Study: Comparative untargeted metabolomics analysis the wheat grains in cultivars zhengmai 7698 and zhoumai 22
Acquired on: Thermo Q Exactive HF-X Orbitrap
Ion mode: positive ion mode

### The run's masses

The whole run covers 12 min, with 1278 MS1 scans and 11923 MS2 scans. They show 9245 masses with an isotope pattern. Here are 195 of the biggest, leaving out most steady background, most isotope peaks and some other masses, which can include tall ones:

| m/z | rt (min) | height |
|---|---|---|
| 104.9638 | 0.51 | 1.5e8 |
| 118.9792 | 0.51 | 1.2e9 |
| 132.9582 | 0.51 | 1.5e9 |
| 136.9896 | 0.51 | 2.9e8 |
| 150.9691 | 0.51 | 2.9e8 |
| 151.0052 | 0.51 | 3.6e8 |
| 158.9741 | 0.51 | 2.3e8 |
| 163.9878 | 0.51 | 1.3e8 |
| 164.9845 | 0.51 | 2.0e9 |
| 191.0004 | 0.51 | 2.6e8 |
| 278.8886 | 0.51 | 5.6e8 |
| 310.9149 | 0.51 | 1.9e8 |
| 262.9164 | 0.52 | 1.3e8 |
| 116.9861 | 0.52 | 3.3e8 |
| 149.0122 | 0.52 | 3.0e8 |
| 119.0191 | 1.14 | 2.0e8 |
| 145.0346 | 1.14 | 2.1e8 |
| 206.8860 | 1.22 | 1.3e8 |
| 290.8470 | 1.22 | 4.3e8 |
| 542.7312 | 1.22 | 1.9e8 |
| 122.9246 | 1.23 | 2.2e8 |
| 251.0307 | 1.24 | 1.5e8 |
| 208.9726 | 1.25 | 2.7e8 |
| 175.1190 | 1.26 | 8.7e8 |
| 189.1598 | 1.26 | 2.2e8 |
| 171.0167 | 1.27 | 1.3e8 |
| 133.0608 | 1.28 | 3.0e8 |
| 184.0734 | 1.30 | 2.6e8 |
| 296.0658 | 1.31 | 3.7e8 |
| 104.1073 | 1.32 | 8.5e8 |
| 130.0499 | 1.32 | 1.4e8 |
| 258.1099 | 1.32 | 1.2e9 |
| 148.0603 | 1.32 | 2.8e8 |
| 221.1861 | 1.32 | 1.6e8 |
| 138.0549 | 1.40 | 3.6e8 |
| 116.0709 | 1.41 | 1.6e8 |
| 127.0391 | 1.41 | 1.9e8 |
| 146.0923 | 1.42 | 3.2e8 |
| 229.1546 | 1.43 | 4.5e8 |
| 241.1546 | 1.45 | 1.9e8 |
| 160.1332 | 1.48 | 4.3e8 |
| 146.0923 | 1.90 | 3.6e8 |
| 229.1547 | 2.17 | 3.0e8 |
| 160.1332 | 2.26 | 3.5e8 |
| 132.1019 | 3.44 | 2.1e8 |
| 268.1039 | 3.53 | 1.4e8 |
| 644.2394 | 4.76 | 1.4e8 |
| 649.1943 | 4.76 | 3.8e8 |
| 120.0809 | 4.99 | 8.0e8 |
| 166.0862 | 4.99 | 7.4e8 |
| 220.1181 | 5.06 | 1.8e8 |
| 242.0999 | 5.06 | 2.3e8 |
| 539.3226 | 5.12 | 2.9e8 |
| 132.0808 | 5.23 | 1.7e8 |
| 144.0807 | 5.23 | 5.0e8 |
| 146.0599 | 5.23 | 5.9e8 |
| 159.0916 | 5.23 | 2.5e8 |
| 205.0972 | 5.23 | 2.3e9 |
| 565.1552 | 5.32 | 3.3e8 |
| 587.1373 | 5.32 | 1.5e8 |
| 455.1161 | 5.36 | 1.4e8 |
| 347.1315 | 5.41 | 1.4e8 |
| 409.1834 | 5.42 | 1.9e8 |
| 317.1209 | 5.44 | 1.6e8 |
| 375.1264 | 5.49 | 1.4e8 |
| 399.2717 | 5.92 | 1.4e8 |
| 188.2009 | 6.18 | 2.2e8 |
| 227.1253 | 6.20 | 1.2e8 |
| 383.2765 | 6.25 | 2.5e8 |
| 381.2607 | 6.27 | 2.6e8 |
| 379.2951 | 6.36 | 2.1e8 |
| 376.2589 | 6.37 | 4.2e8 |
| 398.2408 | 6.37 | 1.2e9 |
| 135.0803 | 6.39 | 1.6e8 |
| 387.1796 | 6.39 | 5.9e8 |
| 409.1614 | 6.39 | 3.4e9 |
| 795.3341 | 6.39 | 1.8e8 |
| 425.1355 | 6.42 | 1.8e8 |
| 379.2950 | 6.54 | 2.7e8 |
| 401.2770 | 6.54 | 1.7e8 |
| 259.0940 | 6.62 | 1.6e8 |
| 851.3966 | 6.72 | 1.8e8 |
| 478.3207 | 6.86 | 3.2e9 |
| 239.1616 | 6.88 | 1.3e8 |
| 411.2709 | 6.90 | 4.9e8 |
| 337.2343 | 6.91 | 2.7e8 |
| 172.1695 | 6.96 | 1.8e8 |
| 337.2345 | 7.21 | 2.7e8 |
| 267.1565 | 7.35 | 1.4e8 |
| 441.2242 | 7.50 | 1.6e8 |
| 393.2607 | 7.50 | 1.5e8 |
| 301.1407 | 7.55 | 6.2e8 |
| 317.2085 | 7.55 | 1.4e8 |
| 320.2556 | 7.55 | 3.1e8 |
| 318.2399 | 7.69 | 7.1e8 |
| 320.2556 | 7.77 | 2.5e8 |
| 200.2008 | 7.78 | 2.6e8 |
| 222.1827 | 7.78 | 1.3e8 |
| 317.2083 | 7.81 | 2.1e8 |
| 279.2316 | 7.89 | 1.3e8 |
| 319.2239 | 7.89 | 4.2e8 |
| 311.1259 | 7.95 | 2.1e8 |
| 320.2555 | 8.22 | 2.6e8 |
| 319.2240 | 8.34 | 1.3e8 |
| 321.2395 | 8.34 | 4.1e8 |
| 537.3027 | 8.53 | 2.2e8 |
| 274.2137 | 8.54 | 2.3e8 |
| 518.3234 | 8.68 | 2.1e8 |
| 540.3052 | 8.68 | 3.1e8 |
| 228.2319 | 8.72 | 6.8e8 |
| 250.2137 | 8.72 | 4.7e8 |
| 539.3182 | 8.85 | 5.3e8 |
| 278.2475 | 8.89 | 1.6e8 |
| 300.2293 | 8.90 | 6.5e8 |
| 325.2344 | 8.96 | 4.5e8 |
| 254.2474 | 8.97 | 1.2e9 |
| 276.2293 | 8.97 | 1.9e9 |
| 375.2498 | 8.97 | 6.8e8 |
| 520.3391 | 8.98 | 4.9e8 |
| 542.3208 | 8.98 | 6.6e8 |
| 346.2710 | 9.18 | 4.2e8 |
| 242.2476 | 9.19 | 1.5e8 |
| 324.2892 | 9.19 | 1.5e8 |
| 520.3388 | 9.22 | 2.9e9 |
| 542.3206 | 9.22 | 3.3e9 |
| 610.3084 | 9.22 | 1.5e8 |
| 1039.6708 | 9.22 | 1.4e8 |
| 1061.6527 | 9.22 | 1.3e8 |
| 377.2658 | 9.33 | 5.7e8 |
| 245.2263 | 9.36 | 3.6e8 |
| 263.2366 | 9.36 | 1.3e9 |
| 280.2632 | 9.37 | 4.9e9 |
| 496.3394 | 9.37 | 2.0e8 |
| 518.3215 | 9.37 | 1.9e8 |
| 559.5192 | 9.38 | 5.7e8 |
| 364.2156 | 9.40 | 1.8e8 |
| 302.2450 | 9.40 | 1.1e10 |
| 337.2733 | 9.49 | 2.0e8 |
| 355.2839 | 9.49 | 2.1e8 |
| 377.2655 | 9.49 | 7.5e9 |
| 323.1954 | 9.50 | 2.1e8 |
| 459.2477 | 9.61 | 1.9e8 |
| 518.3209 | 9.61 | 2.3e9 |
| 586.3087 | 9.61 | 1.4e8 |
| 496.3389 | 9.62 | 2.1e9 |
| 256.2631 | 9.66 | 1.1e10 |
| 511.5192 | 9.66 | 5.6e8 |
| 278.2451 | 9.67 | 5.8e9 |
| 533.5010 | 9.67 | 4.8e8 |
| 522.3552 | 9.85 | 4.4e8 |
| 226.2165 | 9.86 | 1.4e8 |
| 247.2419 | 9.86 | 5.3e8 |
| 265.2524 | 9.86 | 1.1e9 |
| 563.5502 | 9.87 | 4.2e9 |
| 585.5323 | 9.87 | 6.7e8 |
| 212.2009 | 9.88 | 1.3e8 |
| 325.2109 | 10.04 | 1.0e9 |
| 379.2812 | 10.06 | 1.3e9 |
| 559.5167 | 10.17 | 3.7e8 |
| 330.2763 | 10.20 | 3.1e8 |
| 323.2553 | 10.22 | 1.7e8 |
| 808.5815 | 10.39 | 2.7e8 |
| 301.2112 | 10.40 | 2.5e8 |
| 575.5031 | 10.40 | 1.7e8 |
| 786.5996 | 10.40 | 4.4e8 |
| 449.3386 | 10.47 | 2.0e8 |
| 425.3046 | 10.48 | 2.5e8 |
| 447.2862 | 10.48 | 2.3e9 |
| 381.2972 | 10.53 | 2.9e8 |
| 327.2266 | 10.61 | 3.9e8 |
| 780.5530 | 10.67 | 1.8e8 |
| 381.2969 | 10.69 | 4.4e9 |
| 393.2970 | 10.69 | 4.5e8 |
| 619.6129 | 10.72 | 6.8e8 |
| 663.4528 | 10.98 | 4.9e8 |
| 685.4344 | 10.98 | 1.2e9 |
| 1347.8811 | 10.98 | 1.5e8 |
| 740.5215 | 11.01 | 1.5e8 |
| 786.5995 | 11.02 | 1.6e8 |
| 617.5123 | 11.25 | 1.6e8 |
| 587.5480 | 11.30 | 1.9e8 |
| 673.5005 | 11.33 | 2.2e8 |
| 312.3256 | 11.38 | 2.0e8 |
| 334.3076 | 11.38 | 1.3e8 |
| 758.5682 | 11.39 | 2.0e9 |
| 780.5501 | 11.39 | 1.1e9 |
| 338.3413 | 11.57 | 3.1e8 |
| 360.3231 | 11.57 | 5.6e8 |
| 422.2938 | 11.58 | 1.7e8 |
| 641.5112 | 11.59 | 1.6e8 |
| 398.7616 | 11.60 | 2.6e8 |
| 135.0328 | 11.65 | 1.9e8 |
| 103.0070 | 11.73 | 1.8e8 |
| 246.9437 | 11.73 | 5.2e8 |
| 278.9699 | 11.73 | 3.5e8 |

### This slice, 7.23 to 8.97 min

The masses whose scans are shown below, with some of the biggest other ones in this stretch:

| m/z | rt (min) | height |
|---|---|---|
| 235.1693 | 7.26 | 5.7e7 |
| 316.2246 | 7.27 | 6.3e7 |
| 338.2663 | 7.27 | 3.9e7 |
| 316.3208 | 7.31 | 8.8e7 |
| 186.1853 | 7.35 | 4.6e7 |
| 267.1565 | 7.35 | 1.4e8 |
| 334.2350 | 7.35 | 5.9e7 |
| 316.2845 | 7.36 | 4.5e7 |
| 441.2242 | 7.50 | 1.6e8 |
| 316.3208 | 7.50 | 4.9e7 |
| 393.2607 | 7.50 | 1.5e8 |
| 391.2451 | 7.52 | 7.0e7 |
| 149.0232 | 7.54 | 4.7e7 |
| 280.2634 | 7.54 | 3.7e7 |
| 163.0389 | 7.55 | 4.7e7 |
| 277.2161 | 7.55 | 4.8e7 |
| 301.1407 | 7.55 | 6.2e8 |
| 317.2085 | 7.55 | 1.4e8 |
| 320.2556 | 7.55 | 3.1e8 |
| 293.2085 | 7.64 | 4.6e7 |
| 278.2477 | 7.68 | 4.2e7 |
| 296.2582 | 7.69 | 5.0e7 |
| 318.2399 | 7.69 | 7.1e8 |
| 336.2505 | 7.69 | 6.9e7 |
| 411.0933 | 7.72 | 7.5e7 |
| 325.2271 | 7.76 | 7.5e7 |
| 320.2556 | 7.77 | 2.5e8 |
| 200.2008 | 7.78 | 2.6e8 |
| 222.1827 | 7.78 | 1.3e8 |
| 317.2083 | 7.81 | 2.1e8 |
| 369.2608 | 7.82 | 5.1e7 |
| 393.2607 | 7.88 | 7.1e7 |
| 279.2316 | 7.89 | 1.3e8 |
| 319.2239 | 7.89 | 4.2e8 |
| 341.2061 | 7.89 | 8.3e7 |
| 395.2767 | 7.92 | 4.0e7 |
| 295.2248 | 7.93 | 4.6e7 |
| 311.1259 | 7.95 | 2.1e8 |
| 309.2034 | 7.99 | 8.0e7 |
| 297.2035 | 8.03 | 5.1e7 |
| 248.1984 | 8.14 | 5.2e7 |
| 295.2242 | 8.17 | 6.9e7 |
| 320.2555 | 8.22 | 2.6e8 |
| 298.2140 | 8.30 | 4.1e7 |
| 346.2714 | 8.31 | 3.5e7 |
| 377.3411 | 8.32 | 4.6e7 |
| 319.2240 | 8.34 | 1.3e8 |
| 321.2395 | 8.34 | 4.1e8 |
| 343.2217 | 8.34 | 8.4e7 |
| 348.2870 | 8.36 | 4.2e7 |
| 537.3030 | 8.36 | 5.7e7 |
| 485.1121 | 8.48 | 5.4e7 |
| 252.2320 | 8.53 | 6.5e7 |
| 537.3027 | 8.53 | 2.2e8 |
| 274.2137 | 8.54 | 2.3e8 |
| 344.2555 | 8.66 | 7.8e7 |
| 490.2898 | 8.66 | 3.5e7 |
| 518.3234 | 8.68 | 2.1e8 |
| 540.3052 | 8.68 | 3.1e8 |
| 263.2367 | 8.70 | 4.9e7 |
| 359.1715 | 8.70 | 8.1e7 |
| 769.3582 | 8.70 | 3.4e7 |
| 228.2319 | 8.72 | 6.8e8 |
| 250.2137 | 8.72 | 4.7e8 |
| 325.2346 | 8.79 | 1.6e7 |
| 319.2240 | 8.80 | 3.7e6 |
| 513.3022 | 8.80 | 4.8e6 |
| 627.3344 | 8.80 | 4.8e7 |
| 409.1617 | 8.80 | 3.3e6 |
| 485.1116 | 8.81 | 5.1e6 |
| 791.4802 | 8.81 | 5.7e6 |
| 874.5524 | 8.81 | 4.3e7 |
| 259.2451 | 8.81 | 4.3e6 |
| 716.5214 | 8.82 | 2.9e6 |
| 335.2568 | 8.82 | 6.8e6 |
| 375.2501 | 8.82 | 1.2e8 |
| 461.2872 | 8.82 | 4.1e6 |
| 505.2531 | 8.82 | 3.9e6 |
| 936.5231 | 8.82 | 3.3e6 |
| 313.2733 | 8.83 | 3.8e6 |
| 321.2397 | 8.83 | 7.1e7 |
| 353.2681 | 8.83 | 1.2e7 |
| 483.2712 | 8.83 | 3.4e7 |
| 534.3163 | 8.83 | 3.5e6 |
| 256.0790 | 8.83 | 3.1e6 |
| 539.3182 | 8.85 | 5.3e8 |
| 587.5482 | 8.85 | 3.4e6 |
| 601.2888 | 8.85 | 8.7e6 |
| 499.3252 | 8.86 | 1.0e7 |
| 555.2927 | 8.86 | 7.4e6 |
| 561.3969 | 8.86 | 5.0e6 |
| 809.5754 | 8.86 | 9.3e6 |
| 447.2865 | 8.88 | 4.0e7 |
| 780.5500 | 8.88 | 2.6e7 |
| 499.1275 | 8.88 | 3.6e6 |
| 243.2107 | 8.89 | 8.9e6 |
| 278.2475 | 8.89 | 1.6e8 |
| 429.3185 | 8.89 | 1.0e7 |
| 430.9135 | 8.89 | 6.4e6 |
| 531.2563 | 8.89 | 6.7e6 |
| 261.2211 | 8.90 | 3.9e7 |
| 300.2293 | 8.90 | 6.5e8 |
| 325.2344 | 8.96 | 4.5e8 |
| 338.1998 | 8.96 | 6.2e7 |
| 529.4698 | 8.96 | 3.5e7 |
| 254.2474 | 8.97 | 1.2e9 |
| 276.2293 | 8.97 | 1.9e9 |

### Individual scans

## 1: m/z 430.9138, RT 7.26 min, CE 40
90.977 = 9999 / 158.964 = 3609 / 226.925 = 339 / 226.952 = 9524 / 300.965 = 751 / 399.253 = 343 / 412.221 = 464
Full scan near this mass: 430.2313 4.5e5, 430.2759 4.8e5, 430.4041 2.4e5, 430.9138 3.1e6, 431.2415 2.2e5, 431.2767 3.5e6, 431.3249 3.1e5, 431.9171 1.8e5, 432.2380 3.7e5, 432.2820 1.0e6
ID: Reads as salt cluster ion. The spectrum may be mixed.

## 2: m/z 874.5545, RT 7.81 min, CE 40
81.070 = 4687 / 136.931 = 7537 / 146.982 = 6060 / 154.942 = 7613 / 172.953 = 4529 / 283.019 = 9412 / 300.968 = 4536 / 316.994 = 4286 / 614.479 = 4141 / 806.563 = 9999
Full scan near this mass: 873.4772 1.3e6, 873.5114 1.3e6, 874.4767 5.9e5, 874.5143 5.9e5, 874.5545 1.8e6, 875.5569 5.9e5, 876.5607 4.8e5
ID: Fragments with one fitting formula: 81.070 C6H9+.

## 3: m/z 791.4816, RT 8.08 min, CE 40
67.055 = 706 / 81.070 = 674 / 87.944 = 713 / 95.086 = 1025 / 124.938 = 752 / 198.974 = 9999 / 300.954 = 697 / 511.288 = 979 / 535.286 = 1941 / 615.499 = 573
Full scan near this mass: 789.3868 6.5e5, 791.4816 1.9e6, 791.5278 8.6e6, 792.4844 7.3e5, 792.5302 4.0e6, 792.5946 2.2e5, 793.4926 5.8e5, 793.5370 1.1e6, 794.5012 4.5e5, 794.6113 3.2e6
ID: Fragments with one fitting formula: 95.086 C7H11+, 81.070 C6H9+, 67.055 C5H7+. The spectrum may be mixed.

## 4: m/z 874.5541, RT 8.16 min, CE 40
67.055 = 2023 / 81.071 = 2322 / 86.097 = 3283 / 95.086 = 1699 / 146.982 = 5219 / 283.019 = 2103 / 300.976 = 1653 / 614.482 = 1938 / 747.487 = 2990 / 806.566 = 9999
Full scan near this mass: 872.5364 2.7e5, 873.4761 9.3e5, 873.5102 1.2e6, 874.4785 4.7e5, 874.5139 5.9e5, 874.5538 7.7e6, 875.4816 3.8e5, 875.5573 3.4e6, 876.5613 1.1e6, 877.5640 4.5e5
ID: Fragments with one fitting formula: 95.086 C7H11+, 86.097 C5H12N+, 81.071 C6H9+, 67.055 C5H7+.

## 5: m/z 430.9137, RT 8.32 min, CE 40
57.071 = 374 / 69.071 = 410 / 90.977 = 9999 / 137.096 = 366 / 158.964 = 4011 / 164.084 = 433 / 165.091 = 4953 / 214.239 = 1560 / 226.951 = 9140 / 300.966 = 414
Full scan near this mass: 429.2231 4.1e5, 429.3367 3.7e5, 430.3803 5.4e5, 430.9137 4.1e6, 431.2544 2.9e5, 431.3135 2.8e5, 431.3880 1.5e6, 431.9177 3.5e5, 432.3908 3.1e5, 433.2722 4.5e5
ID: Reads as salt cluster ion.

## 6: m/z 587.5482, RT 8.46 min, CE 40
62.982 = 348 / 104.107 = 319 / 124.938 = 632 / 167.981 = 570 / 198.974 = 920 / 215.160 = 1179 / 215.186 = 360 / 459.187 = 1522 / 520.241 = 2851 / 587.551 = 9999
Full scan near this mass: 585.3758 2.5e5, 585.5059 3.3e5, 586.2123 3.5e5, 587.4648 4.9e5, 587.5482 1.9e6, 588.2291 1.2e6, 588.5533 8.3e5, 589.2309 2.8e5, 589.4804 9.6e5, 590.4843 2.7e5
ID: Fragments with one fitting formula: 104.107 C5H14NO+.

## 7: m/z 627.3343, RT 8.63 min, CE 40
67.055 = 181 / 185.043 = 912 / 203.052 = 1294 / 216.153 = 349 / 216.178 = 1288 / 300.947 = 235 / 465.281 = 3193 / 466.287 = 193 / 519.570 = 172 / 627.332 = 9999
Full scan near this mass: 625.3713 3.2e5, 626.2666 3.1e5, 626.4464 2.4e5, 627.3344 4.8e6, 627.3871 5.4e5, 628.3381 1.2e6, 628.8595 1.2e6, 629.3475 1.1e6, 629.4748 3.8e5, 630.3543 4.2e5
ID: Precursor loses C6H10O5 to 465.281. Fragments with one fitting formula: 67.055 C5H7+.

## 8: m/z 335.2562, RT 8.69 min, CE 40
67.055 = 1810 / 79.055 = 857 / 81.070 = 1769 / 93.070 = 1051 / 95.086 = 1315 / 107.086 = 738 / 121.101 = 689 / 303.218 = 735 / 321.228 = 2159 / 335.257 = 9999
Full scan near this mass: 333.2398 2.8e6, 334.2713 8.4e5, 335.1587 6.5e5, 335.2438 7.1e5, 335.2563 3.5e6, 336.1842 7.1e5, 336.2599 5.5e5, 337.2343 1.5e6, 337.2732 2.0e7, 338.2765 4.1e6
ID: Fragments with one fitting formula: 121.101 C9H13+, 107.086 C8H11+, 95.086 C7H11+, 93.070 C7H9+, 81.070 C6H9+, 79.055 C6H7+, 67.055 C5H7+.

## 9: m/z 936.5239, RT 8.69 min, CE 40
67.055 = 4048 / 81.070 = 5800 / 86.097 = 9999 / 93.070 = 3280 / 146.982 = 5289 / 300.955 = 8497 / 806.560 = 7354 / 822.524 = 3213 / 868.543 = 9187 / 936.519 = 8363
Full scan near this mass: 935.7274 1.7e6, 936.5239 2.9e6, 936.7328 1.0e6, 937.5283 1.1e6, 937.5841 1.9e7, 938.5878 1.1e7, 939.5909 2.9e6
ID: Fragments with one fitting formula: 93.070 C7H9+, 86.097 C5H12N+, 81.070 C6H9+, 67.055 C5H7+.

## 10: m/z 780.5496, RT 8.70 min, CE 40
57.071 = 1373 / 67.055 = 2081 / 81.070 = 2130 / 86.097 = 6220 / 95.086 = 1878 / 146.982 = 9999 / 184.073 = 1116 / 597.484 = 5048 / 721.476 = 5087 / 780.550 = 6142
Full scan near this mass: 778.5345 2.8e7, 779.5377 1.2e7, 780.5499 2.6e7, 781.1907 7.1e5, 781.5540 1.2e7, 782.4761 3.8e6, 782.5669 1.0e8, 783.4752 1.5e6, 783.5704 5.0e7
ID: C42H80NNaO8P+; most likely C42H80NO8P as [M+Na]+. No structure assigned. Likely class: Glycerophospholipids.
Fragment ions: 780.550 = precursor | 146.982 = C2H5NaO4P+ | 95.086 = C7H11+ | 86.097 = C5H12N+ | 81.070 = C6H9+ | 67.055 = C5H7+ | 57.071 = C4H9+

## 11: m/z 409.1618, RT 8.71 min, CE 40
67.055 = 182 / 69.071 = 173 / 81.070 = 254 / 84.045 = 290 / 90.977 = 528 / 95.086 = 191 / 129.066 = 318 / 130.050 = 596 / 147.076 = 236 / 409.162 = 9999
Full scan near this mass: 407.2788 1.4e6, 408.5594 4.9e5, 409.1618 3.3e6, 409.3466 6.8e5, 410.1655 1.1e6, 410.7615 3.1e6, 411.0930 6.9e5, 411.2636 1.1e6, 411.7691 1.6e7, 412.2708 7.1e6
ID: Fragments with one fitting formula: 147.076 C5H11N2O3+, 130.050 C5H8NO3+, 129.066 C5H9N2O2+, 95.086 C7H11+, 84.045 C4H6NO+, 81.070 C6H9+, 69.071 C5H9+, 67.055 C5H7+.

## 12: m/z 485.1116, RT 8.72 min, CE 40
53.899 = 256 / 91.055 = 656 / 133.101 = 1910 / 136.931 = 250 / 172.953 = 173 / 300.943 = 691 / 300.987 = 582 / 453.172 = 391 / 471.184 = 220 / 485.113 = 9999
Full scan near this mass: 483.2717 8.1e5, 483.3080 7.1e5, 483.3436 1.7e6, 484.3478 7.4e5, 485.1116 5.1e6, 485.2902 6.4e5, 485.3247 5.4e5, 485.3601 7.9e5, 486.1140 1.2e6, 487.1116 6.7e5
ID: Fragments with one fitting formula: 133.101 C10H13+, 91.055 C7H7+.

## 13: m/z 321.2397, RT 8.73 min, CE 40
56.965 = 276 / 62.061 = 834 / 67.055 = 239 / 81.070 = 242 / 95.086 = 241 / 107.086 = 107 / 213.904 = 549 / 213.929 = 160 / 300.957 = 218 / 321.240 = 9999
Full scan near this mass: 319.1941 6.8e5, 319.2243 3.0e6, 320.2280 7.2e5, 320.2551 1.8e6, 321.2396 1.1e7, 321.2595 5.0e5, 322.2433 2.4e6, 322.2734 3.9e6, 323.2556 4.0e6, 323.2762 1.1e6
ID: Best ion formula, uncertain: C18H34NaO3+. Possibly formed in the source.

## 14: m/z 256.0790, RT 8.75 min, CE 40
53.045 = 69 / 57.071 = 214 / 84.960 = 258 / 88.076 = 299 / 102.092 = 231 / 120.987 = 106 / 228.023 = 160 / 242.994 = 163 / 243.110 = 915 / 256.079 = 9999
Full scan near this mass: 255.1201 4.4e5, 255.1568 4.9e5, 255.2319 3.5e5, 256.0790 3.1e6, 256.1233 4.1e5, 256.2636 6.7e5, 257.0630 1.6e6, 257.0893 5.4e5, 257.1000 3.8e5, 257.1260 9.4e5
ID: Fragments with one fitting formula: 102.092 C5H12NO+, 88.076 C4H10NO+, 57.071 C4H9+.

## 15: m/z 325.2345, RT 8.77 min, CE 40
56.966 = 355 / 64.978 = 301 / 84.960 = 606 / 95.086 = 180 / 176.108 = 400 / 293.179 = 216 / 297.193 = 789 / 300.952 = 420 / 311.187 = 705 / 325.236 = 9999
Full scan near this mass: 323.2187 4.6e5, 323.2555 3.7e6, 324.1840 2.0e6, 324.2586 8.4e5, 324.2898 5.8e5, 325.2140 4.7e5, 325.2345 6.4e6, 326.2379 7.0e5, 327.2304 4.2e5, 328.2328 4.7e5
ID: Best ion formula, uncertain: C17H34NaO4+. Another ion of the same compound would help confirm this.

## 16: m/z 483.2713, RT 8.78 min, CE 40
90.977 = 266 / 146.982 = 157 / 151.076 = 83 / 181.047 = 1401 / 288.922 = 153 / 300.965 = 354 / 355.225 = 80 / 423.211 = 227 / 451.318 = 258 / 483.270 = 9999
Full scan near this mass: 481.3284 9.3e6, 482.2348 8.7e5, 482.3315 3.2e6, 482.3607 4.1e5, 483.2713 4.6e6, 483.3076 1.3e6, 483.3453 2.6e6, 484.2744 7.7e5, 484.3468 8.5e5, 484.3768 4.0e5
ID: No annotation.

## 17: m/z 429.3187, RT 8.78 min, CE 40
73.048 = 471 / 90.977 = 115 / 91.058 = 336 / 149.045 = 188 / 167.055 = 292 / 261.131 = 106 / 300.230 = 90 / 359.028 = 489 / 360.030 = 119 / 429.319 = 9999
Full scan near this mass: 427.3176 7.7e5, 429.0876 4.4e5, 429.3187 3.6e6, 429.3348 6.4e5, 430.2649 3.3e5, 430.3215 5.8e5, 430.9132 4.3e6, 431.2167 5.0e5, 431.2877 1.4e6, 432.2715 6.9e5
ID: Reads as siloxane background ion.

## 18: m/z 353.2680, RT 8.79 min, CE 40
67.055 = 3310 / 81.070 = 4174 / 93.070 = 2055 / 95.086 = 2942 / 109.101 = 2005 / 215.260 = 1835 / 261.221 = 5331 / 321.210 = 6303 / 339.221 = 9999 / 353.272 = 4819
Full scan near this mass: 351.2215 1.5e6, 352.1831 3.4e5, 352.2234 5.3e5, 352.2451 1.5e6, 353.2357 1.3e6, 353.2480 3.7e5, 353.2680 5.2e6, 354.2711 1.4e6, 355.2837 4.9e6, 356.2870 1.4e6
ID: Best ion formula, uncertain: C21H37O4+.
Fragment ions: 353.272 = precursor | 261.221 = C18H29O+ loss of C3H8O3 | 109.101 = C8H13+ | 95.086 = C7H11+ | 93.070 = C7H9+ | 81.070 = C6H9+ | 67.055 = C5H7+

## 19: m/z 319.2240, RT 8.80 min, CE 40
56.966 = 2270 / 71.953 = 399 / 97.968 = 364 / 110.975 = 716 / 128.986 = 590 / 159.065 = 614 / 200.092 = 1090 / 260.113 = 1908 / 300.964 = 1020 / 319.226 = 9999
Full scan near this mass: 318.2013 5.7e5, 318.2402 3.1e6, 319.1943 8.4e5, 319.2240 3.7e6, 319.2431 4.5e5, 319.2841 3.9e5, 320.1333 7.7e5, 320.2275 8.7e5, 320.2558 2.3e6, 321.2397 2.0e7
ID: Best ion formula, uncertain: C18H32NaO3+. Possibly formed in the source.

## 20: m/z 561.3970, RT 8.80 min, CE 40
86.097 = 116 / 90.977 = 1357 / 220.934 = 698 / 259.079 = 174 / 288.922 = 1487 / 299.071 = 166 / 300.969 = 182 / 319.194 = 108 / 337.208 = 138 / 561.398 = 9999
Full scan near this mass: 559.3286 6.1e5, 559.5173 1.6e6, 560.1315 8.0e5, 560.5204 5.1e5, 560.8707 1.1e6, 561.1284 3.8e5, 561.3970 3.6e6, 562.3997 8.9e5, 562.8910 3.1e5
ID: Fragments with one fitting formula: 86.097 C5H12N+.

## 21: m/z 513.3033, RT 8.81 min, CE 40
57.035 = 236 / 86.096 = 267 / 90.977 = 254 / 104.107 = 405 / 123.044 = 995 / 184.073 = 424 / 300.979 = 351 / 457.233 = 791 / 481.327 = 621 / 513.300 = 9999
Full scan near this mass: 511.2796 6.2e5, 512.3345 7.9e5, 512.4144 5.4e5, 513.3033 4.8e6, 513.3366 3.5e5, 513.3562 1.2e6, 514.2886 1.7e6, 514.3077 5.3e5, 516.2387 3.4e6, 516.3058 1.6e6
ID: Fragments with one fitting formula: 123.044 C7H7O2+, 104.107 C5H14NO+, 86.096 C5H12N+.

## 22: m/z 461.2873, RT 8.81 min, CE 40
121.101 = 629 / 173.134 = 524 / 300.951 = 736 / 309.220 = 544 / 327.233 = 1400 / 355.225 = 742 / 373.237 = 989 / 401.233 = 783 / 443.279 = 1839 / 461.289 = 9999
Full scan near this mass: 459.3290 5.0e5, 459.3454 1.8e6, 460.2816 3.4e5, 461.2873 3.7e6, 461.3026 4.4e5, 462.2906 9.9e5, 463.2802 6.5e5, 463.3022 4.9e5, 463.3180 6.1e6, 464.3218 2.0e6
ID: Precursor loses H2O to 443.279. Fragments with one fitting formula: 173.134 C13H17+, 121.101 C9H13+.

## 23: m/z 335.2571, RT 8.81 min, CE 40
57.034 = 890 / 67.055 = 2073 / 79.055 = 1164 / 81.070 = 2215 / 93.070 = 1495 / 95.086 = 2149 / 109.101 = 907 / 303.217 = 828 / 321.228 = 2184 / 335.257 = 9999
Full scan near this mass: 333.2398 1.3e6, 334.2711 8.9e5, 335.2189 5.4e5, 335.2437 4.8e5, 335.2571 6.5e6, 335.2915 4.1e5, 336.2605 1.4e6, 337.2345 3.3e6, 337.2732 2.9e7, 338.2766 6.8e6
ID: Ion formula C19H36NaO3+; adduct and structure open. Another ion of the same compound would help confirm this.
Fragment ions: 335.257 = precursor | 109.101 = C8H13+ | 95.086 = C7H11+ | 93.070 = C7H9+ | 81.070 = C6H9+ | 79.055 = C6H7+ | 67.055 = C5H7+ | 57.034 = C3H5O+

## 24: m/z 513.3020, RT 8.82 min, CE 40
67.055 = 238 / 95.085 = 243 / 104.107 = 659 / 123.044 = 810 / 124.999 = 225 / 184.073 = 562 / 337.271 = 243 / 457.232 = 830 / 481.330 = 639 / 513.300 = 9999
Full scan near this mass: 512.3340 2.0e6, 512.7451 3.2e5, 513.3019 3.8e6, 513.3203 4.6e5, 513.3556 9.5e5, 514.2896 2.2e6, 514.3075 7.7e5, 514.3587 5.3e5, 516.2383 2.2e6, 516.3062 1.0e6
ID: Precursor loses C6H8O6 to 337.271. Fragments with one fitting formula: 123.044 C7H7O2+, 104.107 C5H14NO+, 95.085 C7H11+, 67.055 C5H7+.

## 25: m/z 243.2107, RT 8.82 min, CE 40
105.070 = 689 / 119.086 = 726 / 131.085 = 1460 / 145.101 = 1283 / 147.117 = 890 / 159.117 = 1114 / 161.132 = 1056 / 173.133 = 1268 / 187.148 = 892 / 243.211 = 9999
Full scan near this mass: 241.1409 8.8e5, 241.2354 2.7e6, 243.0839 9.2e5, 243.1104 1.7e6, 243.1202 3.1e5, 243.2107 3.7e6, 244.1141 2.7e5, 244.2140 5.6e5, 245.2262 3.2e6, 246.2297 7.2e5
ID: Ion formula C18H27+; adduct and structure open.
Fragment ions: 243.211 = precursor | 187.148 = C14H19+ loss of C4H8 | 173.133 = C13H17+ loss of C5H10 | 161.132 = C12H17+ loss of C6H10 | 159.117 = C12H15+ loss of C6H12 | 147.117 = C11H15+ loss of C7H12 | 145.101 = C11H13+ loss of C7H14 | 131.085 = C10H11+ | 119.086 = C9H11+ | 105.070 = C8H9+

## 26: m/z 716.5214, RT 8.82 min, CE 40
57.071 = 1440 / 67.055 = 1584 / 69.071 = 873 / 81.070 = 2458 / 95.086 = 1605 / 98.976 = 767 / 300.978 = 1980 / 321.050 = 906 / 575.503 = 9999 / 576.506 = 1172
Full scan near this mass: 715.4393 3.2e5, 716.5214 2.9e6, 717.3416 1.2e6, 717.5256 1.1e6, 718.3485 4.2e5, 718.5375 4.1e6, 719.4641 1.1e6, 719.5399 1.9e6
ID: phosphatidylethanolamine; PE 34:2; C39H74NO8P; [M+H]+. Sum composition; the individual chains are not resolved.
Fragment ions: 575.503 = C37H67O4+ | 95.086 = C7H11+ | 81.070 = C6H9+ | 69.071 = C5H9+ | 67.055 = C5H7+ | 57.071 = C4H9+

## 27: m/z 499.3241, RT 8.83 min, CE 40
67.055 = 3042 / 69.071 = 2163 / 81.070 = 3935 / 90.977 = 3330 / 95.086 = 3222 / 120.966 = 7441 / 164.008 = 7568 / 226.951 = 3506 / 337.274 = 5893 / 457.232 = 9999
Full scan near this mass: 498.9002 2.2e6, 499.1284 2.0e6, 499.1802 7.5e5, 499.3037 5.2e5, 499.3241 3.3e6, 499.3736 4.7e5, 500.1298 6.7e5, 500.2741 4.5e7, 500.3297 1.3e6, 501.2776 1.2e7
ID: Precursor loses C6H10O5 to 337.274. Fragments with one fitting formula: 95.086 C7H11+, 81.070 C6H9+, 69.071 C5H9+, 67.055 C5H7+. The spectrum may be mixed.

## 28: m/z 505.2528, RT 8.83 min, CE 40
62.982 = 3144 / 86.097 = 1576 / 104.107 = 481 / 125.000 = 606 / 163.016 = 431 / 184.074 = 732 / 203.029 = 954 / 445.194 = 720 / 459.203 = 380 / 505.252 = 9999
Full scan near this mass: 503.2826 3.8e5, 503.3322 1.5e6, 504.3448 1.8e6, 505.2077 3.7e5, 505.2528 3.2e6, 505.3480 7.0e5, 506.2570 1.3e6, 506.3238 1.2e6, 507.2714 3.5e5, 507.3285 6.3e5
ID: Fragments with one fitting formula: 104.107 C5H14NO+, 86.097 C5H12N+.

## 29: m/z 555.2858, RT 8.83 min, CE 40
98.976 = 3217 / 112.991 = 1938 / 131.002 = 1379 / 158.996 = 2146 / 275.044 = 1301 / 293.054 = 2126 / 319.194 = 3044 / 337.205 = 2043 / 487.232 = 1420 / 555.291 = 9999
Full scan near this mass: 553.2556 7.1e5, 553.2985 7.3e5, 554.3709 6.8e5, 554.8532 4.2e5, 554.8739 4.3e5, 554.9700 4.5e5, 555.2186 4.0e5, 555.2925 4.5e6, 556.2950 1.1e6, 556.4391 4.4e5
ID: No confident match or formula.

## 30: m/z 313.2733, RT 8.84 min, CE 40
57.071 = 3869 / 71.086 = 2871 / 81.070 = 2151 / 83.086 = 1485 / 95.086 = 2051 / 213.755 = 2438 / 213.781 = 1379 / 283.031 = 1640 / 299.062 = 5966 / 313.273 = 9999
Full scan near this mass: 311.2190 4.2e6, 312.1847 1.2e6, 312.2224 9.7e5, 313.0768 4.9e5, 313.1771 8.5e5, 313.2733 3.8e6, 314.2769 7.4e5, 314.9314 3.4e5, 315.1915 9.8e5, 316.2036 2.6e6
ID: Ion formula C19H37O3+; adduct and structure open. Likely class: Glycerolipids.
Fragment ions: 313.273 = precursor | 95.086 = C7H11+ | 83.086 = C6H11+ | 81.070 = C6H9+ | 71.086 = C5H11+ | 57.071 = C4H9+

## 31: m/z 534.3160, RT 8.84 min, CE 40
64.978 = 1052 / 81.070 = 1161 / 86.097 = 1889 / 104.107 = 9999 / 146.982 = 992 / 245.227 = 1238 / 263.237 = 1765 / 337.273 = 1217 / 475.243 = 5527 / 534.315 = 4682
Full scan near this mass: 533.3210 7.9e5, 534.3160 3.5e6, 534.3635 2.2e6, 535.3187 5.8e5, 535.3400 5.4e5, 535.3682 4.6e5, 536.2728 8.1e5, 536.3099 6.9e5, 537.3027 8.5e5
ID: A weak lead: LPC 16:0;O, C24H50NO8P, [M+Na]+. This scan alone may not settle the call.
Fragment ions: 534.315 = precursor | 475.243 = C21H41NaO8P+ loss of C3H9N | 263.237 = C18H31O+ | 245.227 = C18H29+ | 146.982 = C2H5NaO4P+ | 104.107 = C5H14NO+ | 86.097 = C5H12N+ | 81.070 = C6H9+

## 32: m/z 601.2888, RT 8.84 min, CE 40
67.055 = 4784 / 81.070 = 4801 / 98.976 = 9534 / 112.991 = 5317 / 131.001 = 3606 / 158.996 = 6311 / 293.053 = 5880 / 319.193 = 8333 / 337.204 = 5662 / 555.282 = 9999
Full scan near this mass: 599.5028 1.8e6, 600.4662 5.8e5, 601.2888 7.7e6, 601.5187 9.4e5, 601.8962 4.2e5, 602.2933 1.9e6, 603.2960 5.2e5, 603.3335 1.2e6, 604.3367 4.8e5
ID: Formula candidates: C33H43F2N2O4S+ 0.22. Fragments with one fitting formula: 81.070 C6H9+, 67.055 C5H7+.

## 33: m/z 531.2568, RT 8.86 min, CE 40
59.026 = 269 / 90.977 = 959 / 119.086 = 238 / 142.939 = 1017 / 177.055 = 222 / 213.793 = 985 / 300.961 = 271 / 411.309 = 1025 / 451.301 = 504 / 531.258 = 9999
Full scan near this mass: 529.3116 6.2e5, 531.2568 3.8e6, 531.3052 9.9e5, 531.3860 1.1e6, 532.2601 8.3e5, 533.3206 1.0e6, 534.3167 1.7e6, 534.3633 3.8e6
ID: Precursor loses SO3 to 451.301. Fragments with one fitting formula: 119.086 C9H11+.

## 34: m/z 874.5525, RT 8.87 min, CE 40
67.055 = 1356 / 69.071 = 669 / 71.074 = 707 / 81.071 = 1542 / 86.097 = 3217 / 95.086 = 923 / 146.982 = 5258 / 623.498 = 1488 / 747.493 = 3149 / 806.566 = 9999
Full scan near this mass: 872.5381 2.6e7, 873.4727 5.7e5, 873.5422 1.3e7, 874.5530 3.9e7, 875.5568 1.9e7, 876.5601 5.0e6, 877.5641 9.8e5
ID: Fragments with one fitting formula: 95.086 C7H11+, 86.097 C5H12N+, 81.071 C6H9+, 69.071 C5H9+, 67.055 C5H7+.

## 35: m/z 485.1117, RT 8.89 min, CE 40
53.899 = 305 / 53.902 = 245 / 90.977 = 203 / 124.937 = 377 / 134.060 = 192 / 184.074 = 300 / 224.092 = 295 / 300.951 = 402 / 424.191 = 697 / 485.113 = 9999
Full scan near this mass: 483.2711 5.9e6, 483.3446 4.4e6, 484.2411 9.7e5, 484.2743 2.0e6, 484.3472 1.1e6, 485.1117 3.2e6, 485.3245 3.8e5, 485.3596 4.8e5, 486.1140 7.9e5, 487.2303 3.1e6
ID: No annotation.

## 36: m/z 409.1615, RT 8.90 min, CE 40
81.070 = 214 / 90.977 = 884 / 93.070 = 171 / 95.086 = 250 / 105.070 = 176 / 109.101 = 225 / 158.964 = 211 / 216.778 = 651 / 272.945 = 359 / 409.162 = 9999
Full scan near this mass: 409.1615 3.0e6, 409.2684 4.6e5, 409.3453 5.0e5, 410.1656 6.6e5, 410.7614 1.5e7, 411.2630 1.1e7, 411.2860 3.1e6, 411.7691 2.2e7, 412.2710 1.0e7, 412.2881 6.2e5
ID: Fragments with one fitting formula: 109.101 C8H13+, 105.070 C8H9+, 95.086 C7H11+, 93.070 C7H9+, 81.070 C6H9+.

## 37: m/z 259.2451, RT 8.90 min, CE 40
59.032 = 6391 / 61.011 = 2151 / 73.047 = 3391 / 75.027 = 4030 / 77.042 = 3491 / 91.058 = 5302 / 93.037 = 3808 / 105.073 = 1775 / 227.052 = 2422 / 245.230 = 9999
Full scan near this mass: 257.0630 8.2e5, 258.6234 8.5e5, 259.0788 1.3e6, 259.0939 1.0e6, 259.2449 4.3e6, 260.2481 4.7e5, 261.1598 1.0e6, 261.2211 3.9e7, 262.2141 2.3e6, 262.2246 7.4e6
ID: Unknown.

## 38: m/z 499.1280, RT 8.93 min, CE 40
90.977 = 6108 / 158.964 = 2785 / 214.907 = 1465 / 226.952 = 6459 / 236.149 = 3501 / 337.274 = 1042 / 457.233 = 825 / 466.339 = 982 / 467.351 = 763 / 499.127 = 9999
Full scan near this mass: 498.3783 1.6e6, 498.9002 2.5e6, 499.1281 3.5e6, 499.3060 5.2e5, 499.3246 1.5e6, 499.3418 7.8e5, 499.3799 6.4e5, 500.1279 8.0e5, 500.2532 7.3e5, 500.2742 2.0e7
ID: No annotation. The spectrum may be mixed.

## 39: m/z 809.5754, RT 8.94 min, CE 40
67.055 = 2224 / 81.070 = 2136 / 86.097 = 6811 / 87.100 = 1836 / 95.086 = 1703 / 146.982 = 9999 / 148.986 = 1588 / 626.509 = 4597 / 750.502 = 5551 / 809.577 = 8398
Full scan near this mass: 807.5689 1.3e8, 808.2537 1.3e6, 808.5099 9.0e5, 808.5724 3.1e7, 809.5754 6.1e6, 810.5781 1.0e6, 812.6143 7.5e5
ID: Best ion formula, uncertain: C43H83N2NaO8P+. Another ion of the same compound would help confirm this.
Fragment ions: 809.577 = precursor | 146.982 = C2H5NaO4P+ | 95.086 = C7H11+ | 86.097 = C5H12N+ | 81.070 = C6H9+ | 67.055 = C5H7+

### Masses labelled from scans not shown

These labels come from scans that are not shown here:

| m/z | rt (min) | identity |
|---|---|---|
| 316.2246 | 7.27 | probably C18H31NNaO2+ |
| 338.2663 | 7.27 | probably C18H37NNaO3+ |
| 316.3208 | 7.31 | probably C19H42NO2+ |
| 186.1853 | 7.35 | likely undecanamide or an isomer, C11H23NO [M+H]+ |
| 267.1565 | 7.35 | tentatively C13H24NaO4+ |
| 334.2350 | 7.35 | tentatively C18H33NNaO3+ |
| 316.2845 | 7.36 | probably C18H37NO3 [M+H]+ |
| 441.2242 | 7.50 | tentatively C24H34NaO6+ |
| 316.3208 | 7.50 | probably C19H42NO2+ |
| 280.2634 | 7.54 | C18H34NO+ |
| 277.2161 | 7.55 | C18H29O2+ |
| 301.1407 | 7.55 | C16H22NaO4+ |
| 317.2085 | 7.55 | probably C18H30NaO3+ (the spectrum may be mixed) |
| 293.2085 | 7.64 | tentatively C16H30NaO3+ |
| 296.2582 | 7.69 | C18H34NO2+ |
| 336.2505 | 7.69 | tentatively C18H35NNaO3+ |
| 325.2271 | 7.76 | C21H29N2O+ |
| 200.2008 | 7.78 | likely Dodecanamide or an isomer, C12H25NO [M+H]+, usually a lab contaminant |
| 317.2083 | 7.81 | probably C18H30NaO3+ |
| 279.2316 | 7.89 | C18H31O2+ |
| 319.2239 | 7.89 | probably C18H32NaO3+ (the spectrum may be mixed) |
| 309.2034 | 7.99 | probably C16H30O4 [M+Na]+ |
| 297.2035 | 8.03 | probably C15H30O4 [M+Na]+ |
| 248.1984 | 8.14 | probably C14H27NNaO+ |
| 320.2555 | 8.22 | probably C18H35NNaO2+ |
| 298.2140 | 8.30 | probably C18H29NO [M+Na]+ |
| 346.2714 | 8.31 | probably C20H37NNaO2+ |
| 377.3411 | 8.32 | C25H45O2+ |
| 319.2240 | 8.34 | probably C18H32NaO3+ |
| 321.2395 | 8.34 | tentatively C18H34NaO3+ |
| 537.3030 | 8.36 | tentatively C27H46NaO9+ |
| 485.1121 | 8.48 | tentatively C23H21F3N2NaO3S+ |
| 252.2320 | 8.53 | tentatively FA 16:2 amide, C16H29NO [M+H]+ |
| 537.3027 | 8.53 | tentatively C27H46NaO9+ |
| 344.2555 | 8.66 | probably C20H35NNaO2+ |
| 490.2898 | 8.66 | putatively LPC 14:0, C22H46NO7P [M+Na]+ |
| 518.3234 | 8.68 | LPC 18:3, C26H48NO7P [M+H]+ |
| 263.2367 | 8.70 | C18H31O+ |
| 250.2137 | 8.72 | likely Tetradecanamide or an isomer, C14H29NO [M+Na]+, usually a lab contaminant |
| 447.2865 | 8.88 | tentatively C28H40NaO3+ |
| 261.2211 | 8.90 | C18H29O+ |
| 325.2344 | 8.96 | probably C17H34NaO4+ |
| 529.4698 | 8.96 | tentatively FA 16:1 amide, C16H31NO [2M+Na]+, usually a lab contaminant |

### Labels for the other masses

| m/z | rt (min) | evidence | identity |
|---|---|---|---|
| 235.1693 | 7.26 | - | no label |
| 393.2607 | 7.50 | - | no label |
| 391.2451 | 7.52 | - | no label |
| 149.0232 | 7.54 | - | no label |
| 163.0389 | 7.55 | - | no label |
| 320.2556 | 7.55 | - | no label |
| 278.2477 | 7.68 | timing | probably [M+H-H2O]+ of the molecule that gives 296.2582 (C18H33NO2) |
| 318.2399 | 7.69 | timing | probably [M+Na]+ of the molecule that gives 296.2582 (C18H33NO2) |
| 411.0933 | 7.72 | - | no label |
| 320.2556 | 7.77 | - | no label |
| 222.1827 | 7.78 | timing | probably [M+Na]+ of the molecule that gives 200.2008 (likely Dodecanamide or an isomer), usually a lab contaminant |
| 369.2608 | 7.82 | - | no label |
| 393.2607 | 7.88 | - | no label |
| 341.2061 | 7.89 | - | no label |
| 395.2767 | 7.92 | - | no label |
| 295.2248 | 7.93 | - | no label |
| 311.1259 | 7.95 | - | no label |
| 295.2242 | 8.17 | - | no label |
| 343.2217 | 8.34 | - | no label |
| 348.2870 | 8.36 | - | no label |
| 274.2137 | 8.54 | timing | probably [M+Na]+ of the molecule that gives 252.2320 (tentatively FA 16:2 amide) |
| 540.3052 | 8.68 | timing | probably [M+Na]+ of the molecule that gives 518.3234 (LPC 18:3) |
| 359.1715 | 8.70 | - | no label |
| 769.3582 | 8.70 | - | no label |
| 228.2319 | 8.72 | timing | probably [M+H]+ of the molecule that gives 250.2137 (likely Tetradecanamide or an isomer), usually a lab contaminant |
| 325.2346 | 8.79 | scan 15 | tentatively C17H34NaO4+ |
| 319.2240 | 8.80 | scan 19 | tentatively C18H32NaO3+ |
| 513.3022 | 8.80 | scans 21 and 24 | no label |
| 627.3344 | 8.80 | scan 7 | no label |
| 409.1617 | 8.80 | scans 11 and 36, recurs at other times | no label (perhaps background, or a peak's tail) |
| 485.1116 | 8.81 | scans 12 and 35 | no label |
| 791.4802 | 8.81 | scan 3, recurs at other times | no label (perhaps background, or a peak's tail) |
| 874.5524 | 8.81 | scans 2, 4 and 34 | no label |
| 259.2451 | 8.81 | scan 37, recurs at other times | no label (perhaps background, or a peak's tail) |
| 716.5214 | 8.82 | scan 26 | PE 34:2, C39H74NO8P [M+H]+ |
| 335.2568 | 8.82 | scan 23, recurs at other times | probably C19H36NaO3+ (perhaps background, or a peak's tail) |
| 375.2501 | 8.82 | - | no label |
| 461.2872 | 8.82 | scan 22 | no label |
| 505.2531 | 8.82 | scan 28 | no label |
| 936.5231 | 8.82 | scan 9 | no label |
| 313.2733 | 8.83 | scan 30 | C19H37O3+ |
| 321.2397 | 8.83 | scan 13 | tentatively C18H34NaO3+ |
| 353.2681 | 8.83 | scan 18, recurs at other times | tentatively C21H37O4+ (perhaps background, or a peak's tail) |
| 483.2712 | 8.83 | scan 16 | no label |
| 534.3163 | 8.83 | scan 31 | tentatively LPC 16:0;O, C24H50NO8P [M+Na]+ |
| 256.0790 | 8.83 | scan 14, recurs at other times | no label (perhaps background, or a peak's tail) |
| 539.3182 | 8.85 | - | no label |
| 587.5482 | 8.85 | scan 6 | no label |
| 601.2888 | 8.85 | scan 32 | no label |
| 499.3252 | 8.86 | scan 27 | no label |
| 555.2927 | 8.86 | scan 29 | no label |
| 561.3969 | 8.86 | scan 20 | no label |
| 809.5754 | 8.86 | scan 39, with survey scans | probably an isotope peak of 806.5646, and not the ion that its scan alone suggests |
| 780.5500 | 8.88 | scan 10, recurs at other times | probably C42H80NO8P [M+Na]+ (perhaps background, or a peak's tail) |
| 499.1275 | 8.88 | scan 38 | no label |
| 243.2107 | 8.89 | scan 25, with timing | probably [M+H-H2O]+ of the molecule that gives 261.2211 (C18H28O) |
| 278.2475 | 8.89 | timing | probably [M+NH4]+ of the molecule that gives 261.2211 (C18H28O) |
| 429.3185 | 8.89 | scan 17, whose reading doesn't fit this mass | no label |
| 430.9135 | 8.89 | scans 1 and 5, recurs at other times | probably a salt cluster ion (perhaps background, or a peak's tail) |
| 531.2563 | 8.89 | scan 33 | no label |
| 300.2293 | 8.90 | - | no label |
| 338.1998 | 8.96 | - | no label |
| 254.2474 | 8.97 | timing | probably [M+H]+ of the molecule that gives 529.4698 (tentatively FA 16:1 amide), usually a lab contaminant |
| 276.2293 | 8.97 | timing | probably [M+Na]+ of the molecule that gives 529.4698 (tentatively FA 16:1 amide), usually a lab contaminant |

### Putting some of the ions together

- At 7.69 min, 3 masses probably come from one molecule, C18H33NO2: 296.2582 [M+H]+, 318.2399 [M+Na]+ and 278.2477 [M+H-H2O]+.
- At 7.78 min, 2 masses probably come from one molecule, likely Dodecanamide or an isomer (C12H25NO), usually a lab contaminant: 200.2008 [M+H]+ and 222.1827 [M+Na]+.
- At 8.53 min, 2 masses probably come from one molecule, tentatively FA 16:2 amide (C16H29NO): 252.2320 [M+H]+ and 274.2137 [M+Na]+.
- At 8.68 min, 2 masses probably come from one molecule, LPC 18:3 (C26H48NO7P): 518.3234 [M+H]+ and 540.3052 [M+Na]+.
- At 8.72 min, 2 masses probably come from one molecule, likely Tetradecanamide or an isomer (C14H29NO), usually a lab contaminant: 250.2137 [M+Na]+ and 228.2319 [M+H]+.
- At 8.90 min, 3 masses probably come from one molecule, C18H28O: 261.2211 [M+H]+, 278.2475 [M+NH4]+ and 243.2107 [M+H-H2O]+.
- At 8.96 min, 3 masses probably come from one molecule, tentatively FA 16:1 amide (C16H31NO), usually a lab contaminant: 529.4698 [2M+Na]+, 254.2474 [M+H]+ and 276.2293 [M+Na]+.